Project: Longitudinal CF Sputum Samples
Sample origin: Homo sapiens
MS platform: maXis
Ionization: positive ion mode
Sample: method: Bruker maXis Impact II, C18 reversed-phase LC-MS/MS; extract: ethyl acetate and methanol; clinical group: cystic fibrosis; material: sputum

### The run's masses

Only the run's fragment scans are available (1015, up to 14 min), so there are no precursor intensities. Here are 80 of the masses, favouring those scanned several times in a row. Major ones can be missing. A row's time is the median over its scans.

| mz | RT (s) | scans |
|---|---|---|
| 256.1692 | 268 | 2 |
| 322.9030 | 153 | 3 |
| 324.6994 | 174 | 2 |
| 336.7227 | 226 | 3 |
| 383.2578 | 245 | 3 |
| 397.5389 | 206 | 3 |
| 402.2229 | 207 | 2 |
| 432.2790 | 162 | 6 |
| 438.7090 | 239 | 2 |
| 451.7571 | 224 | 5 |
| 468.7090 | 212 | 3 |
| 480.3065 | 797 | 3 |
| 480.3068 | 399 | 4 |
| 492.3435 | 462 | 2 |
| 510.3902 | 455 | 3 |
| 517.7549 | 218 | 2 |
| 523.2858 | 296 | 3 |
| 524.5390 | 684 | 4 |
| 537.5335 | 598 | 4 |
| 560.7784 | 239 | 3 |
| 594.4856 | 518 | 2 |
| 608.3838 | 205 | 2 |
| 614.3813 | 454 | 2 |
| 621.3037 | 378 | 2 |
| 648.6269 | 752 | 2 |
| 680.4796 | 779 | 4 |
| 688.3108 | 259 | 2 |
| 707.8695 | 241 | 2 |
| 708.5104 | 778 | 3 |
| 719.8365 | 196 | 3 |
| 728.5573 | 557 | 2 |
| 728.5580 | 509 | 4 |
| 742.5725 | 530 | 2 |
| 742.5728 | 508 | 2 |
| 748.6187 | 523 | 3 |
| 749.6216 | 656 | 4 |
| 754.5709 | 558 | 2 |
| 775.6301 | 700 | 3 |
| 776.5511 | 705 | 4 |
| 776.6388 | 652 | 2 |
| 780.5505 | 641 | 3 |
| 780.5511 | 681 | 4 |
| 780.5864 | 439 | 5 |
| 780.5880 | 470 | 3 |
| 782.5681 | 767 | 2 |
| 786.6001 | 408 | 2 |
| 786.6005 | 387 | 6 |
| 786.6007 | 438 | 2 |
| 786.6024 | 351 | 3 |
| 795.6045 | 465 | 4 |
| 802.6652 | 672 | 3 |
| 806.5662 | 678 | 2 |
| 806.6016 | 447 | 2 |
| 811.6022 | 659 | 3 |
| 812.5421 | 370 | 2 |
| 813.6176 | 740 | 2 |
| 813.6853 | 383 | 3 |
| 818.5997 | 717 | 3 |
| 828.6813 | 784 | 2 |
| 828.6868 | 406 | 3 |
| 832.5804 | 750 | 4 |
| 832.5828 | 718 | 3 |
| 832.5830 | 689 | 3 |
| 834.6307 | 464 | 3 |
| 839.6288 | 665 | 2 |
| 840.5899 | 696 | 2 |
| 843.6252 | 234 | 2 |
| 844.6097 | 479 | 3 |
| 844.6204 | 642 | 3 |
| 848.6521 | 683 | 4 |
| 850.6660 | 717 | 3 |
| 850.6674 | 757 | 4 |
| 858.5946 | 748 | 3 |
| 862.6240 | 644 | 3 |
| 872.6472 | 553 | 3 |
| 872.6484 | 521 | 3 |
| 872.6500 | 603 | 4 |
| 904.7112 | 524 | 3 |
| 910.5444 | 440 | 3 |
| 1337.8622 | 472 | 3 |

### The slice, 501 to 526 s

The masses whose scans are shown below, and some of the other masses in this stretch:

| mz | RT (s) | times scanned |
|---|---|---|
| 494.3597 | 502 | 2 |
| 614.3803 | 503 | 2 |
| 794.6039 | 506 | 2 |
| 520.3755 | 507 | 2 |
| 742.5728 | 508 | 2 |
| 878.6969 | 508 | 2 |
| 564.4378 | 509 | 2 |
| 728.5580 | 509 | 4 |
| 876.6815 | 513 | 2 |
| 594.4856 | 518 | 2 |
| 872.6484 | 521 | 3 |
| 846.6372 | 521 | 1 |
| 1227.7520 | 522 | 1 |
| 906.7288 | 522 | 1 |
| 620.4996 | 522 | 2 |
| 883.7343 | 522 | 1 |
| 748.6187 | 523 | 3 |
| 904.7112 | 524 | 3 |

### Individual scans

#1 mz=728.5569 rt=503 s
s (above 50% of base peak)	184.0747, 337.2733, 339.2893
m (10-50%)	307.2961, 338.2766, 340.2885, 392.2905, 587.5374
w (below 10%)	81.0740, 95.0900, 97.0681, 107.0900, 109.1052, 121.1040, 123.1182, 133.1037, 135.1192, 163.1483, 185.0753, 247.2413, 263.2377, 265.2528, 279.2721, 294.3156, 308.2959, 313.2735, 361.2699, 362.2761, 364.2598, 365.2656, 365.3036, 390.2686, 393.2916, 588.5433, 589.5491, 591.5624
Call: Ion formula C41H79NO7P+; adduct and structure open.
Annotated peaks: 247.2413 C18H31+ | 265.2528 C18H33O+ | 294.3156 C20H40N+ | 307.2961 C21H39O+ | 308.2959 C20H38NO+ | 337.2733 C21H37O3+ | 339.2893 C21H39O3+ | 361.2699 C23H37O3+ | 365.3036 C23H41O3+ | 587.5374 C39H71O3+

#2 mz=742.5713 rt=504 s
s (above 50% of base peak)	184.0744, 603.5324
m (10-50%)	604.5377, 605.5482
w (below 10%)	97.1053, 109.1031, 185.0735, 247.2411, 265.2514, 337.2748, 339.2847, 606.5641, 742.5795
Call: [M+H]+ of PC O-34:3, C42H80NO7P (rule-based lipid annotation).
Annotated peaks: 247.2411 C18H31+ | 265.2514 C18H33O+ | 603.5324 C39H71O4+ | 605.5482 C39H73O4+ | 742.5795 C42H81NO7P+ precursor

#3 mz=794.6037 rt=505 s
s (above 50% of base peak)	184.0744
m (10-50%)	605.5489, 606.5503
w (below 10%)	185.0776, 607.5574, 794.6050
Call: Lipid: PC O-38:5 (C46H84NO7P, [M+H]+).
Annotated peaks: 605.5489 C39H73O4+ | 794.6050 C46H85NO7P+ precursor

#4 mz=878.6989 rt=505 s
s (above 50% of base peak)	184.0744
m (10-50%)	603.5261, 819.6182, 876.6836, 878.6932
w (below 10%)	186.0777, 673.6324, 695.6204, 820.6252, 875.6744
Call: Likely formula C52H96NO7P ([M+H]+, ion C52H97NO7P+).
Annotated peaks: 819.6182 C49H88O7P+ | 820.6252 C48H87NO7P+ | 878.6932 C52H97NO7P+ precursor

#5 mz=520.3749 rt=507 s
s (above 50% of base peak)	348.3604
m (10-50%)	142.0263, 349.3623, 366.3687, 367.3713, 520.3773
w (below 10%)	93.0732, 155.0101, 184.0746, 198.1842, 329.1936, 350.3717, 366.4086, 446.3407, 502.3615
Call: Likely the lipid LPE O-22:2 (C27H54NO6P, [M+H]+).
Annotated peaks: 142.0263 C2H9NO4P+ | 155.0101 C3H8O5P+ | 348.3604 C24H46N+ | 366.3687 C24H48NO+ | 366.4086 C25H52N+ | 502.3615 C27H53NO5P+ | 520.3773 C27H55NO6P+ precursor

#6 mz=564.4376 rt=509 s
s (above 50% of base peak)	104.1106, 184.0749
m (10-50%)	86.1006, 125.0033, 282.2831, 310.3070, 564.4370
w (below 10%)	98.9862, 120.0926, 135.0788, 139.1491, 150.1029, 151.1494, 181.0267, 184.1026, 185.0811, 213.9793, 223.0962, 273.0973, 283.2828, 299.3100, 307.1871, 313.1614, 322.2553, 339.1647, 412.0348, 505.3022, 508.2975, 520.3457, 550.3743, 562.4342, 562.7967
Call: Ion formula C30H63NO6P+; adduct and structure open.

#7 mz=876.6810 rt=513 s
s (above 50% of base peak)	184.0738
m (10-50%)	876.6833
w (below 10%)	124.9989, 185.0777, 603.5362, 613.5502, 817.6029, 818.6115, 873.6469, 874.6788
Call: Likely formula C52H94NO7P ([M+H]+, ion C52H95NO7P+). Likely class: Glycerophospholipids.
Annotated peaks: 603.5362 C39H71O4+

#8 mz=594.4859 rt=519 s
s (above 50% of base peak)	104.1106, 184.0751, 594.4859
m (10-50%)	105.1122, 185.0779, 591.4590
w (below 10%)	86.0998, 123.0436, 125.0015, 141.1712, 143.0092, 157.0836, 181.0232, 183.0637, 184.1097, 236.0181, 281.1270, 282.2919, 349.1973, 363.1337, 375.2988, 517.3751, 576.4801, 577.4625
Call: Ion formula C32H69NO6P+; adduct and structure open. This scan alone may not settle the call.

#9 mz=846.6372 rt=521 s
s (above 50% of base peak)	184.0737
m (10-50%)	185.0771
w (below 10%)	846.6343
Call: Likely formula C50H88NO7P ([M+H]+, ion C50H89NO7P+). Likely class: Glycerophospholipids. This scan alone may not settle the call.

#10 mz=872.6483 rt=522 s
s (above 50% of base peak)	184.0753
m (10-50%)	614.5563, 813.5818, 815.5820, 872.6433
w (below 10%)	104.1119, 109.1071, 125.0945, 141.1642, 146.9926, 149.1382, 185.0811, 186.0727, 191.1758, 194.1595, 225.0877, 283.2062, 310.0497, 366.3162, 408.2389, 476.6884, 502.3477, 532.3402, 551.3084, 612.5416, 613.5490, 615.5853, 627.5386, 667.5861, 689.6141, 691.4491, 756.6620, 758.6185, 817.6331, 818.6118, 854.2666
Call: Tentative composition C52H91NO7P+. This scan alone may not settle the call.
Annotated peaks: 125.0945 C8H13O+ | 141.1642 C10H21+ | 225.0877 C8H18O5P+ | 283.2062 C20H27O+ | 366.3162 C26H40N+ | 532.3402 C27H51NO7P+ | 551.3084 C30H48O7P+ | 612.5416 C37H75NO3P+ | 614.5563 C37H77NO3P+ | 627.5386 C41H71O4+ | 758.6185 C47H85NO4P+ | 813.5818 C49H82O7P+ | 818.6118 C52H85NO4P+ | 872.6433 C52H91NO7P+ precursor

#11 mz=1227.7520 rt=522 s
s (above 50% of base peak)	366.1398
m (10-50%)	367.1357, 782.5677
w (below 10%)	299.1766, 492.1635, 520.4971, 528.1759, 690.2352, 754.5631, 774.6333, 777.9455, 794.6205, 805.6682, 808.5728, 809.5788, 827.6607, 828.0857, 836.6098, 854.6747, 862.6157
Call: Likely formula C60H110N2O23 ([M+H]+, ion C60H111N2O23+). This scan alone may not settle the call.
Annotated peaks: 366.1398 C14H24NO10+ | 492.1635 C27H26NO8+ | 754.5631 C39H80NO12+ | 782.5677 C40H80NO13+ | 808.5728 C42H82NO13+ | 854.6747 C49H92NO10+
Ranked candidates for C60H110N2O23 [M+H]+: GA1 d18:1/16:0, CCCCCCCCCCCCCC=CC(O)C(COC1OC(CO)C(OC2OC(CO)C(OC3OC(CO)C(O)C(OC4OC(CO)C(O)C(O)C4O)C3NC(C)=O)C(O)C2O)C(O)C1O)NC(=O)CCCCCCCCCCCCCCC (0.06) | GA1 d18:0/28:5, CCCCCCC=CCCCCCCCC(=O)NC(COC1OC(CO)C(OC2OC(CO)C(OC3OC(CO)C(O)C(OC4OC(CO)C(O)C(O)C4O)C3NC(C)=O)C(O)C2O)C(O)C1O)C(O)CCCCCCCCCCCCCCC (0.06) | GA1 d18:0/32:6, CCCCCCCCCC=CCCCCC(=O)NC(COC1OC(CO)C(OC2OC(CO)C(OC3OC(CO)C(O)C(OC4OC(CO)C(O)C(O)C4O)C3NC(C)=O)C(O)C2O)C(O)C1O)C(O)CCCCCCCCCCCCCCC (0.06) | Gb4Cer d18:1/16:0, CCCCCCCCCCCCCC=CC(O)C(COC1OC(CO)C(OC2OC(CO)C(OC3OC(CO)C(O)C(OC4OC(CO)C(O)C(O)C4NC(C)=O)C3O)C(O)C2O)C(O)C1O)NC(=O)CCCCCCCCCCCCCCC (0.05) | GA1 d20:0/14:1, CCCCC=CCCCCCCCC(=O)NC(COC1OC(CO)C(OC2OC(CO)C(OC3OC(CO)C(O)C(OC4OC(CO)C(O)C(O)C4O)C3NC(C)=O)C(O)C2O)C(O)C1O)C(O)CCCCCCCCCCCCCCCCC (0.04) | not listed (0.73)

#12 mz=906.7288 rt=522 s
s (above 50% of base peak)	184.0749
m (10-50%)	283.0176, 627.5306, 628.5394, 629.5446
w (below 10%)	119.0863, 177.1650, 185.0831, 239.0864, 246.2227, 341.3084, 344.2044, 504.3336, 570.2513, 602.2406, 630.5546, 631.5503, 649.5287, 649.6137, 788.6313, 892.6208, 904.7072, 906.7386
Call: Likely formula C54H100NO7P ([M+H]+, ion C54H101NO7P+). This scan alone may not settle the call.
Annotated peaks: 628.5394 C37H75NO4P+ | 630.5546 C37H77NO4P+ | 649.5287 C40H74O4P+ | 906.7386 C54H101NO7P+ precursor

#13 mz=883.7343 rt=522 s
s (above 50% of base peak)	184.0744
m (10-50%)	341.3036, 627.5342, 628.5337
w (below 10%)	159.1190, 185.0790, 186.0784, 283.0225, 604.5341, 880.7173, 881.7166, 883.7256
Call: A weak lead: PC O-44:3, C52H100NO7P, [M+H]+. What was isolated is the M+1 isotope of that ion.

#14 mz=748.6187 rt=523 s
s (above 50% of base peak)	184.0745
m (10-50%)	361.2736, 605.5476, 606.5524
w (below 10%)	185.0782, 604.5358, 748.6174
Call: Level 3: PC O-34:0 | C42H86NO7P | [M+H]+.
Annotated peaks: 361.2736 C23H37O3+ | 604.5358 C35H75NO4P+ | 605.5476 C39H73O4+ | 748.6174 C42H87NO7P+ precursor

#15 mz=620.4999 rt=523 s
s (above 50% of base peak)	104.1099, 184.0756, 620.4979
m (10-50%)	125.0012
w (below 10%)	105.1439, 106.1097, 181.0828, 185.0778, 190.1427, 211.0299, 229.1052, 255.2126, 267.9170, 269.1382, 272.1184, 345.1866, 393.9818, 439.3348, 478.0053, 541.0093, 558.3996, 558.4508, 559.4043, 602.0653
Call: Tentative composition C34H71NO6P+.

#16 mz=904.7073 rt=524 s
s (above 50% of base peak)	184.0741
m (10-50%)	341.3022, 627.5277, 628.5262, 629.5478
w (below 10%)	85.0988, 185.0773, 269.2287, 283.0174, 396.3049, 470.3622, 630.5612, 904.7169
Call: A weak lead: PC O-46:6, C54H98NO7P, [M+H]+. This scan alone may not settle the call.
Annotated peaks: 341.3022 C21H41O3+ | 628.5262 C40H70NO4+ | 629.5478 C41H73O4+ | 904.7169 C54H99NO7P+ precursor

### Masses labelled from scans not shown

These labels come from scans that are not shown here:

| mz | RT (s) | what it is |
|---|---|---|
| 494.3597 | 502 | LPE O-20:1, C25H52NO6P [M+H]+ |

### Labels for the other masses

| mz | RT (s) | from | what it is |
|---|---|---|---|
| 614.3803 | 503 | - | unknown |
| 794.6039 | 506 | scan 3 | PC O-38:5, C46H84NO7P [M+H]+ |
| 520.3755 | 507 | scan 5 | likely LPE O-22:2, C27H54NO6P [M+H]+ |
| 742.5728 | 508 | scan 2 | PC O-34:3, C42H80NO7P [M+H]+ |
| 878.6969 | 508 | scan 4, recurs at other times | probably C52H96NO7P [M+H]+ (perhaps background, or a peak's tail) |
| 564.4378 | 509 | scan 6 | probably C30H63NO6P+ |
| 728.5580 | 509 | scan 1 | C41H79NO7P+ |
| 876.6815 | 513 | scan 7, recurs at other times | probably C52H94NO7P [M+H]+ (perhaps background, or a peak's tail) |
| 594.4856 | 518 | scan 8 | probably C32H69NO6P+ |
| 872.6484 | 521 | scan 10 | tentatively C52H91NO7P+ |
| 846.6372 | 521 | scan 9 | probably C50H88NO7P [M+H]+ |
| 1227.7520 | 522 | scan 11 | probably C60H110N2O23 [M+H]+ |
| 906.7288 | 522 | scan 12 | probably C54H100NO7P [M+H]+ |
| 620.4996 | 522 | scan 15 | tentatively C34H71NO6P+ |
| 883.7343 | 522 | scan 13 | perhaps an isotope peak of C52H101NO7P+ |
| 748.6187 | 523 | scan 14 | PC O-34:0, C42H86NO7P [M+H]+ |
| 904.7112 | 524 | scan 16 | tentatively PC O-46:6, C54H98NO7P [M+H]+ |